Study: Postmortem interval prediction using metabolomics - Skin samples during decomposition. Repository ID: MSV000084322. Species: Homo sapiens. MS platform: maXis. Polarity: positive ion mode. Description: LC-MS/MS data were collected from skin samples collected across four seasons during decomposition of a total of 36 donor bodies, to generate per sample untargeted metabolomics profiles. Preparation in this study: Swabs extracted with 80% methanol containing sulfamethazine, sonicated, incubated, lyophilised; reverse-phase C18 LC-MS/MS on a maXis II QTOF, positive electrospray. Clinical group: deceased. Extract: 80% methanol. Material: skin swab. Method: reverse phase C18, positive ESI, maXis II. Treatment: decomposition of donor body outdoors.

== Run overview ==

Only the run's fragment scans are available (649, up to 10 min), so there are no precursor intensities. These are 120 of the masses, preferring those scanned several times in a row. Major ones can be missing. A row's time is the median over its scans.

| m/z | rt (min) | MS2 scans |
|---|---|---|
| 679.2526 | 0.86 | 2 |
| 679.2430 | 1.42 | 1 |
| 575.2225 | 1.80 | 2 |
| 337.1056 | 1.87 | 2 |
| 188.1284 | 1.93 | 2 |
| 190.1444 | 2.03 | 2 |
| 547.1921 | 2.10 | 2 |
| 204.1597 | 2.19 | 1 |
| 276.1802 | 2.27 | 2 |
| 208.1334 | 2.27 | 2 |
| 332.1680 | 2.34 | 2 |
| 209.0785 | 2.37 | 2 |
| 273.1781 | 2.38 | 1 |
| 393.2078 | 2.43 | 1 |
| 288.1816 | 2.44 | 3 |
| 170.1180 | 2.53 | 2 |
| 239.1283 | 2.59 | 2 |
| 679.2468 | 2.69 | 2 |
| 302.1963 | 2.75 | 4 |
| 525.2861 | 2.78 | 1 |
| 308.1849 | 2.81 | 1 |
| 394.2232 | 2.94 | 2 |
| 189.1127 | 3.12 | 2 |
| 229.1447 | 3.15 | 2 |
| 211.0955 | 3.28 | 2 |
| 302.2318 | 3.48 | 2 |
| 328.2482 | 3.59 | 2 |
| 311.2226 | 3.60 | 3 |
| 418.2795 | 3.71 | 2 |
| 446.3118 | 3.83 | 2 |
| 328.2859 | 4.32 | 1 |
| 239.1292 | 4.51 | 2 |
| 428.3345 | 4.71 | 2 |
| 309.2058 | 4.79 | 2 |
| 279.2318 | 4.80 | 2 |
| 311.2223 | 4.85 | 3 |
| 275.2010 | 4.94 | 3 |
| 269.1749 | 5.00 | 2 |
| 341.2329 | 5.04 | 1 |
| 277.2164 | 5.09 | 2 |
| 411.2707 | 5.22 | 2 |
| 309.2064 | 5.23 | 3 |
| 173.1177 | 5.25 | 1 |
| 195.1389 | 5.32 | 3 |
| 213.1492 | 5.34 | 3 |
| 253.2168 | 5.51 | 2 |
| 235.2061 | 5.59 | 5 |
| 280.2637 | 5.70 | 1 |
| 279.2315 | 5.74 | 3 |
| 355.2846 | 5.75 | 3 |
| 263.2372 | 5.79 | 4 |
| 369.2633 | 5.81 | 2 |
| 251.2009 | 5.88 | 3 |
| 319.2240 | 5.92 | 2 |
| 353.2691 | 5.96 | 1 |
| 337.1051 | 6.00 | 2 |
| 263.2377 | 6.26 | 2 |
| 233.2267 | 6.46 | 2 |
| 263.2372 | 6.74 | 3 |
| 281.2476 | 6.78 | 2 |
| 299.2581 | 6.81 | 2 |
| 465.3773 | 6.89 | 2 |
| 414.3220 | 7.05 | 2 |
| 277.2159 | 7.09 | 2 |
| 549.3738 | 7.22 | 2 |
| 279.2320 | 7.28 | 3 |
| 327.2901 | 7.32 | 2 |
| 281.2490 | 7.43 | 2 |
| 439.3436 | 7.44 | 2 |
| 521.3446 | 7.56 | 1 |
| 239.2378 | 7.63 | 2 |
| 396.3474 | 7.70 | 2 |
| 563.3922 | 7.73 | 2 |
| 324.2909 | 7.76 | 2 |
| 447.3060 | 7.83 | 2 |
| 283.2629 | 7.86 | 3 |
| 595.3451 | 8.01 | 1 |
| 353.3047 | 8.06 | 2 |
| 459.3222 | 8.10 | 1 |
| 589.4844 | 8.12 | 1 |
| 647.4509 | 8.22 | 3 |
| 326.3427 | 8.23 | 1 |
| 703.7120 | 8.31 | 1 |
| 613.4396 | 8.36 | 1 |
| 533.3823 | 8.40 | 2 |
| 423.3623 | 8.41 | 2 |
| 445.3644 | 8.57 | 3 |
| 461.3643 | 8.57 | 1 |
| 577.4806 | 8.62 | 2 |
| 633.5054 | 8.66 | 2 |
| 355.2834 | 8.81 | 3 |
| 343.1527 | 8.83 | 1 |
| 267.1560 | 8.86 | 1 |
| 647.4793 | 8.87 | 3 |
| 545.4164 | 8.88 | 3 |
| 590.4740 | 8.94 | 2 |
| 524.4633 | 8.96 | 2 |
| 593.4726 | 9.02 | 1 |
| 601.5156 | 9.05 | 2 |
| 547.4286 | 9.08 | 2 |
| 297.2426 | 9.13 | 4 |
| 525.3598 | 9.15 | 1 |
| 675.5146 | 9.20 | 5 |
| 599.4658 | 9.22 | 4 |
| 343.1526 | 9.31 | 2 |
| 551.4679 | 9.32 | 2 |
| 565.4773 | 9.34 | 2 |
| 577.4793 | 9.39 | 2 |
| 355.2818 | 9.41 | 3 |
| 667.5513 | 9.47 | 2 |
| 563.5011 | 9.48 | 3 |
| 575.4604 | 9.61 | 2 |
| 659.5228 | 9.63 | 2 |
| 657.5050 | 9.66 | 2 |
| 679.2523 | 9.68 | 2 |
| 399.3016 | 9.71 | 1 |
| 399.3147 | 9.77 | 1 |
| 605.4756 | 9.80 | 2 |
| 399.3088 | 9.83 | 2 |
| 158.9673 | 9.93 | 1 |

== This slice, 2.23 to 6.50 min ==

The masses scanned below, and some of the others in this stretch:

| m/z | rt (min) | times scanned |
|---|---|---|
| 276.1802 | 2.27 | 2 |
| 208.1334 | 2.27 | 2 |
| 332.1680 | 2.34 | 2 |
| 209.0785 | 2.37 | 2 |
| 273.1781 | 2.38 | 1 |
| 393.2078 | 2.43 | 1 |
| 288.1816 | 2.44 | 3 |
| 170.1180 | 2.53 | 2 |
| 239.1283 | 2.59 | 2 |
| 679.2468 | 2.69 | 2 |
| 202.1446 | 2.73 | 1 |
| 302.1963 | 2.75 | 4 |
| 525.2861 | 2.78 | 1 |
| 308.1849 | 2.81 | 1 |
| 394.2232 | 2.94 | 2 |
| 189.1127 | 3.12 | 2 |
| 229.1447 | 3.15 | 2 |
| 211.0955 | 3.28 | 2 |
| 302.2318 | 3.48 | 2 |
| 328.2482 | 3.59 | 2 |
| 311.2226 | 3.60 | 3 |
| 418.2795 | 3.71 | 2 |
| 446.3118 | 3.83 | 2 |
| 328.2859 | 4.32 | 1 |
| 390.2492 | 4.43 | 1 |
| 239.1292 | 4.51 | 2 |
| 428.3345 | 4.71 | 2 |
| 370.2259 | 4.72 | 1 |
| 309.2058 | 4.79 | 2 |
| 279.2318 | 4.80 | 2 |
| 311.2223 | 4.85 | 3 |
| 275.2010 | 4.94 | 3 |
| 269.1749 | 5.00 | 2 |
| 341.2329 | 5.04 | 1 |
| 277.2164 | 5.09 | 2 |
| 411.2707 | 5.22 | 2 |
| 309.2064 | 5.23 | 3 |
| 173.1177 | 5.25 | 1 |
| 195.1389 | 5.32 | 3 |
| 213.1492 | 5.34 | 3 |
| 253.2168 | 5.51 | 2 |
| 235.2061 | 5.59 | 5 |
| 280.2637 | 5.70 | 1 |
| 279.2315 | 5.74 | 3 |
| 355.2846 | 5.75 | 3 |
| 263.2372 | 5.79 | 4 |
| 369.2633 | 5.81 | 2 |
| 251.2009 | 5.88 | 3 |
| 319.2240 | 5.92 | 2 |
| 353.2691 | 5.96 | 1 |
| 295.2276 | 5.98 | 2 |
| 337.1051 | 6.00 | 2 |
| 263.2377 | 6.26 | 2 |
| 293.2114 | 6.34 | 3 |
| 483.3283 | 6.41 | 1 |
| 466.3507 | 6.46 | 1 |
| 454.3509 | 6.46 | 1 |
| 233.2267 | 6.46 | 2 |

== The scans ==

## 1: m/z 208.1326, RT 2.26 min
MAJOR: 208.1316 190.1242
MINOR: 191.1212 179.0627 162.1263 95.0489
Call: Composition C12H18NO2+; not identified further.
Fragment ions:
- 95.0489 C6H7O+
- 162.1263 C11H16N+
- 190.1242 C12H16NO+
- 208.1316 C12H18NO2+ precursor

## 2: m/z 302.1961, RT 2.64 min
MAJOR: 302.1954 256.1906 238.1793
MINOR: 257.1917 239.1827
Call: Ion C15H28NO5+, likely [M+H]+ of C15H27NO5; structure open.
Fragment ions:
- 238.1793 C14H24NO2+
- 256.1906 C14H26NO3+
- 302.1954 C15H28NO5+ precursor

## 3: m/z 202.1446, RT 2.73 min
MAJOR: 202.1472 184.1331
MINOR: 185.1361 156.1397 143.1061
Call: Ion C10H20NO3+, likely [M+H]+ of C10H19NO3; structure open.
Fragment ions:
- 143.1061 C8H15O2+
- 156.1397 C9H18NO+
- 184.1331 C10H18NO2+
Chance of each structure for C10H19NO3 [M+H]+:
- 9-(methylamino)-9-oxononanoic acid, CNC(=O)CCCCCCCC(=O)O: 0.31
- none of these: 0.69

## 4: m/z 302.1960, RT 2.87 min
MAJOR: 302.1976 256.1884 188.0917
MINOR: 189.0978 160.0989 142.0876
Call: Ion C15H28NO5+, likely [M+H]+ of C15H27NO5; structure open.
Fragment ions:
- 142.0876 C7H12NO2+
- 188.0917 C8H14NO4+
- 256.1884 C14H26NO3+
- 302.1976 C15H28NO5+ precursor

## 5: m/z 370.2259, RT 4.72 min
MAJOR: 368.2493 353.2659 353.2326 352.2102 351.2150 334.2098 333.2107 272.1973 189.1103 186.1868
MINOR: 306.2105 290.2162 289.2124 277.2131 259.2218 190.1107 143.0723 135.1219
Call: Neutral losses: CH2O2 + H2O to 306.2105.

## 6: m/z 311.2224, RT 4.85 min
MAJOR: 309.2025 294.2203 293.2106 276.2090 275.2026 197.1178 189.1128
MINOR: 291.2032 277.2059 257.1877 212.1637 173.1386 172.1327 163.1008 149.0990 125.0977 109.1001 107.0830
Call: Composition C18H31O4+; not identified further.
Fragment ions:
- 109.1001 C8H13+
- 125.0977 C8H13O+
- 189.1128 C9H17O4+
- 197.1178 C11H17O3+
- 257.1877 C18H25O+
- 275.2026 C18H27O2+
- 293.2106 C18H29O3+

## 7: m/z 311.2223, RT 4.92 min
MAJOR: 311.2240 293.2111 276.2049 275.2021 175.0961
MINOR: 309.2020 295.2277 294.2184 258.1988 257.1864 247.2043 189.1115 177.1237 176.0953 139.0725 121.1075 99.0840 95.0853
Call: Composition C18H31O4+; not identified further.
Fragment ions:
- 95.0853 C7H11+
- 175.0961 C8H15O4+
- 189.1115 C9H17O4+
- 247.2043 C17H27O+
- 275.2021 C18H27O2+
- 293.2111 C18H29O3+
- 311.2240 C18H31O4+ precursor

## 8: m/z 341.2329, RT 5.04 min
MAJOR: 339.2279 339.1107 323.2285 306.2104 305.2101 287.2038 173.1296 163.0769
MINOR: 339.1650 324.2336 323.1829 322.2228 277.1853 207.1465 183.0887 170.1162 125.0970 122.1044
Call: Tentative composition C19H33O5+. Much of the strong signal is not assigned to this ion.

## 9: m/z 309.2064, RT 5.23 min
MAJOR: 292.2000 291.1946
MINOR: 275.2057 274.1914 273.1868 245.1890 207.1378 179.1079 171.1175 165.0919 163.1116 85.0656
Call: Ion C18H29O4+, likely [M+H]+ of C18H28O4; structure open.
Fragment ions:
- 165.0919 C10H13O2+
- 207.1378 C13H19O2+
- 245.1890 C17H25O+
- 273.1868 C18H25O2+
- 291.1946 C18H27O3+

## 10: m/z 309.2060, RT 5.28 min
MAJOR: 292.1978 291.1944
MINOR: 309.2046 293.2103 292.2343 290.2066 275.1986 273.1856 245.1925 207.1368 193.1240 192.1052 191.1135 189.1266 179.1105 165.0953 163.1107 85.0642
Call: Ion C18H29O4+, likely [M+H]+ of C18H28O4; structure open.
Fragment ions:
- 85.0642 C5H9O+
- 163.1107 C11H15O+
- 189.1266 C13H17O+
- 193.1240 C12H17O2+
- 207.1368 C13H19O2+
- 245.1925 C17H25O+
- 273.1856 C18H25O2+
- 291.1944 C18H27O3+

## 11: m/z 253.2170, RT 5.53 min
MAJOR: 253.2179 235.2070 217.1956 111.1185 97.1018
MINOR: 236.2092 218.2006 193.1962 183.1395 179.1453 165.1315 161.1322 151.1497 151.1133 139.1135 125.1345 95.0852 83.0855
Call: Composition C16H29O2+; not identified further.
Fragment ions:
- 83.0855 C6H11+
- 95.0852 C7H11+
- 97.1018 C7H13+
- 111.1185 C8H15+
- 139.1135 C9H15O+
- 151.1133 C10H15O+
- 151.1497 C11H19+
- 183.1395 C11H19O2+
- 193.1962 C14H25+
- 217.1956 C16H25+
- 235.2070 C16H27O+
- 253.2179 C16H29O2+ precursor

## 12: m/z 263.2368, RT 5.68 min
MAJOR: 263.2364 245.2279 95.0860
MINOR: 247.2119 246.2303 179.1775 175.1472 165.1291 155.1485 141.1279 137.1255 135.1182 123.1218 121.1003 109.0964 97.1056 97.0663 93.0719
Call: Composition C18H31O+; not identified further.
Fragment ions:
- 95.0860 C7H11+
- 97.0663 C6H9O+
- 121.1003 C9H13+
- 135.1182 C10H15+
- 141.1279 C9H17O+
- 165.1291 C11H17O+
- 175.1472 C13H19+
- 245.2279 C18H29+
- 263.2364 C18H31O+ precursor

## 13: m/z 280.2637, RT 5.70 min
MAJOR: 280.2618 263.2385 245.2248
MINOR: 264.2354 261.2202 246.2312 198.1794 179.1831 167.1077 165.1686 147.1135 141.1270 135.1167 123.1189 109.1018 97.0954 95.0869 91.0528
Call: Composition C18H34NO+; not identified further.
Fragment ions:
- 91.0528 C7H7+
- 95.0869 C7H11+
- 109.1018 C8H13+
- 135.1167 C10H15+
- 141.1270 C9H17O+
- 245.2248 C18H29+
- 263.2385 C18H31O+
- 280.2618 C18H34NO+ precursor

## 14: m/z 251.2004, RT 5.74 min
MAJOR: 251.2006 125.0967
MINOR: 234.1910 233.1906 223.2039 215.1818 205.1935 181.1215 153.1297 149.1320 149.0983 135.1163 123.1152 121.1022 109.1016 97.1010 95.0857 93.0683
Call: Composition C16H27O2+; not identified further.
Fragment ions:
- 93.0683 C7H9+
- 95.0857 C7H11+
- 97.1010 C7H13+
- 109.1016 C8H13+
- 121.1022 C9H13+
- 123.1152 C9H15+
- 125.0967 C8H13O+
- 135.1163 C10H15+
- 149.1320 C11H17+
- 181.1215 C11H17O2+
- 205.1935 C15H25+
- 215.1818 C16H23+
- 223.2039 C15H27O+
- 233.1906 C16H25O+
- 251.2006 C16H27O2+ precursor

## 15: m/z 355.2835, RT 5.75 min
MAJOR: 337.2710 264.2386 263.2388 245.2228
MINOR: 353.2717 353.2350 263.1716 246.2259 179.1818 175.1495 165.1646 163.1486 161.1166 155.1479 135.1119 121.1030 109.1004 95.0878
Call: Composition C21H39O4+; not identified further.
Fragment ions:
- 109.1004 C8H13+
- 121.1030 C9H13+
- 161.1166 C8H17O3+
- 163.1486 C12H19+
- 165.1646 C12H21+
- 175.1495 C13H19+
- 263.2388 C18H31O+
- 337.2710 C21H37O3+

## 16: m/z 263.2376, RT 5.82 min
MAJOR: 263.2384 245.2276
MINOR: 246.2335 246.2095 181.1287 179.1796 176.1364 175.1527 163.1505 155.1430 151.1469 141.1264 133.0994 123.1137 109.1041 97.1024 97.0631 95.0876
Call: Composition C18H31O+; not identified further.
Fragment ions:
- 97.0631 C6H9O+
- 97.1024 C7H13+
- 141.1264 C9H17O+
- 151.1469 C11H19+
- 155.1430 C10H19O+
- 179.1796 C13H23+
- 245.2276 C18H29+
- 263.2384 C18H31O+ precursor

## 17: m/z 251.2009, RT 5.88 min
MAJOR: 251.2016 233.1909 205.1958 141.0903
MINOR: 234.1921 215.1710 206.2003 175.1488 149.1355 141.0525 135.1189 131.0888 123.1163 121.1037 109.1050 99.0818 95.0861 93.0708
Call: Composition C16H27O2+; not identified further.
Fragment ions:
- 93.0708 C7H9+
- 95.0861 C7H11+
- 99.0818 C6H11O+
- 123.1163 C9H15+
- 141.0903 C8H13O2+
- 175.1488 C13H19+
- 205.1958 C15H25+
- 233.1909 C16H25O+
- 251.2016 C16H27O2+ precursor

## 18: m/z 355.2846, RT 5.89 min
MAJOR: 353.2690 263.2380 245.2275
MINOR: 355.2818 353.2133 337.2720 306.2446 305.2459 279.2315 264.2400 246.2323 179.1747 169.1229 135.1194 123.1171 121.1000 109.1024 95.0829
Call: Composition C21H39O4+; not identified further.
Fragment ions:
- 109.1024 C8H13+
- 121.1000 C9H13+
- 123.1171 C9H15+
- 169.1229 C10H17O2+
- 245.2275 C18H29+
- 263.2380 C18H31O+
- 279.2315 C18H31O2+
- 305.2459 C20H33O2+
- 337.2720 C21H37O3+
- 355.2818 C21H39O4+ precursor

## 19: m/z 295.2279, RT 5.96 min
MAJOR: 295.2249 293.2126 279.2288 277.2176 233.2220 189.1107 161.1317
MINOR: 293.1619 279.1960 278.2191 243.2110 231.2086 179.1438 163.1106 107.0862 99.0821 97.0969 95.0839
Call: Tentative composition C18H31O3+.
Fragment ions:
- 95.0839 C7H11+
- 99.0821 C6H11O+
- 107.0862 C8H11+
- 161.1317 C12H17+
- 163.1106 C11H15O+
- 179.1438 C12H19O+
- 231.2086 C17H27+
- 277.2176 C18H29O2+
- 279.1960 C17H27O3+
- 295.2249 C18H31O3+ precursor

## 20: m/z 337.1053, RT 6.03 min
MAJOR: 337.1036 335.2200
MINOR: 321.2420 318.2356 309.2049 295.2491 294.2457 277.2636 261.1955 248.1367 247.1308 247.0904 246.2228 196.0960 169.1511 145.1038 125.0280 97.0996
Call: Tentative composition C18H18NaO5+. Another ion of the same compound would help confirm this.

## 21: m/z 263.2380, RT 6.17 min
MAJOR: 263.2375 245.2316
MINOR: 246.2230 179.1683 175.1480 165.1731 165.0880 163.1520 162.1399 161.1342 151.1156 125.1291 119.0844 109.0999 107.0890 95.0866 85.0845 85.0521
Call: Tentative composition C18H31O+.

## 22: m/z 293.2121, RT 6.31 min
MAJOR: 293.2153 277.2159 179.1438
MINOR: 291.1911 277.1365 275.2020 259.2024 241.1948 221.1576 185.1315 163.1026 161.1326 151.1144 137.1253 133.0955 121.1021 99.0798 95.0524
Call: Neutral losses: H2O to 275.2020. Ranked ion formulas (unconfirmed): C18H29O3+ 0.87. If C18H29O3+: peaks explained: 275.2020 C18H27O2+, 179.1438 C12H19O+, 161.1326 C12H17+, 121.1021 C9H13+, 99.0798 C6H11O+.

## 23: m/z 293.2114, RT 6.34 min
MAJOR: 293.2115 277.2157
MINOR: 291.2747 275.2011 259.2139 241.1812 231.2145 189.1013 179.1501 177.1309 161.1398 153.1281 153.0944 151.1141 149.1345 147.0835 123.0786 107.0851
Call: Tentative composition C18H29O3+.

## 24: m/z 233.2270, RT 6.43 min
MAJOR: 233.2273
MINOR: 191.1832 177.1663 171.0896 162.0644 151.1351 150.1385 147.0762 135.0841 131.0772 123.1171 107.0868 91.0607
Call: Composition C17H29+; not identified further. A better scan would help confirm this.

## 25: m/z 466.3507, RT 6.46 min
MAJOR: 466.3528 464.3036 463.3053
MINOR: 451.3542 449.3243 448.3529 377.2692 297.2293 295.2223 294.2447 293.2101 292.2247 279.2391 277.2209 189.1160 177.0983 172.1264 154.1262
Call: Neutral losses: NH3 to 449.3243.

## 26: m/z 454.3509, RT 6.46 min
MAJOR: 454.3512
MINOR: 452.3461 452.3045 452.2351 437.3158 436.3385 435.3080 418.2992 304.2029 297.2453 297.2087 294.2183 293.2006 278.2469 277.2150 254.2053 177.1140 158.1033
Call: Neutral losses: H2O to 436.3385.

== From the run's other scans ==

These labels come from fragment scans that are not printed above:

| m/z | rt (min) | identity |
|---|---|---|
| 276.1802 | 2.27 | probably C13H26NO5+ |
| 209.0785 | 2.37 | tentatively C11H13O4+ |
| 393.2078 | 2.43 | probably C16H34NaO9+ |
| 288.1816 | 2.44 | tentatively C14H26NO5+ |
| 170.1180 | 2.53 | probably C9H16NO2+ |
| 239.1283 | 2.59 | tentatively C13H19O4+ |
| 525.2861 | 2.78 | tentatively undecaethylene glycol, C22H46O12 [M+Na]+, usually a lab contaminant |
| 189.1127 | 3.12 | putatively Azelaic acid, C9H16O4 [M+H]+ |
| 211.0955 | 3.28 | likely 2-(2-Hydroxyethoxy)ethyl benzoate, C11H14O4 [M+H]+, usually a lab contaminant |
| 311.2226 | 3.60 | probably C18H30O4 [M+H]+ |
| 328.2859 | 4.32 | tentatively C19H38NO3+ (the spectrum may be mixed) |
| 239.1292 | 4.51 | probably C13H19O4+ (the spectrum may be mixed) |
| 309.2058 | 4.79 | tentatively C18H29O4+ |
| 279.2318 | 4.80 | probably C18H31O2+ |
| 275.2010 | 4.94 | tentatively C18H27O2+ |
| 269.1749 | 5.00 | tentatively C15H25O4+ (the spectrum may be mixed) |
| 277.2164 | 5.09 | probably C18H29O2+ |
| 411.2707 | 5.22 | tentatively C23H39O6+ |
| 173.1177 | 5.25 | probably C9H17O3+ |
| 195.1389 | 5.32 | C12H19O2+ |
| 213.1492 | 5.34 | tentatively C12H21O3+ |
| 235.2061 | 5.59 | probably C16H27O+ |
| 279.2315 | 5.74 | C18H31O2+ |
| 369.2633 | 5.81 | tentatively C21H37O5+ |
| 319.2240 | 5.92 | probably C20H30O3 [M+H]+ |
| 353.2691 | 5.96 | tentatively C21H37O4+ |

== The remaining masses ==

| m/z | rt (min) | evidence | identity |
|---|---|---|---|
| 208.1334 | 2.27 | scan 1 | C12H18NO2+ |
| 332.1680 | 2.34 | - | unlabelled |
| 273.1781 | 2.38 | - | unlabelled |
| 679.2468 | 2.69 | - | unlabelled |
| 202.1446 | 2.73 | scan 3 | probably C10H19NO3 [M+H]+ |
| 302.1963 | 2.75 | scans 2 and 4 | probably C15H27NO5 [M+H]+ |
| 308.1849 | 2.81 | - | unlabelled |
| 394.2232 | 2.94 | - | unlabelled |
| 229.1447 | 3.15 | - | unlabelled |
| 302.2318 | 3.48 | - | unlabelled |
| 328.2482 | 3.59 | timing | probably [M+NH4]+ of the molecule that gives 311.2226 (C18H30O4) |
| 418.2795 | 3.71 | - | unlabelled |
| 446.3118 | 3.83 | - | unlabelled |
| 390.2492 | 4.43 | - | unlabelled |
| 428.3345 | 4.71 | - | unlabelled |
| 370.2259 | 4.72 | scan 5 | unlabelled |
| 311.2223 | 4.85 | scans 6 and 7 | C18H31O4+ |
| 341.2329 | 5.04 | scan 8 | tentatively C19H33O5+ (the spectrum may be mixed) |
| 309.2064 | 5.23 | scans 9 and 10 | probably C18H28O4 [M+H]+ |
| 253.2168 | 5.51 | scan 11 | C16H29O2+ |
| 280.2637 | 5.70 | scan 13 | C18H34NO+ |
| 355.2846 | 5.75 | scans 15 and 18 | C21H39O4+ |
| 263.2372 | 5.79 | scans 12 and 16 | C18H31O+ |
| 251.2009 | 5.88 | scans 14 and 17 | C16H27O2+ |
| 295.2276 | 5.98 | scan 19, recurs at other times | tentatively C18H31O3+ (perhaps background, or a peak's tail) |
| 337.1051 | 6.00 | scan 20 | tentatively C18H18NaO5+ |
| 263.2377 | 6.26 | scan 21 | tentatively C18H31O+ |
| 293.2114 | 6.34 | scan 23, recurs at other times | tentatively C18H29O3+ (perhaps background, or a peak's tail) |
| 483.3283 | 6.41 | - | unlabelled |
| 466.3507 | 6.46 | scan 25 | unlabelled |
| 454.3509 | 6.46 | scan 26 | unlabelled |
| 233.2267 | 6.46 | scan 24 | probably C17H29+ |

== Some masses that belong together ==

- At 3.60 min, 2 masses probably come from one molecule, C18H30O4: 311.2226 [M+H]+ and 328.2482 [M+NH4]+.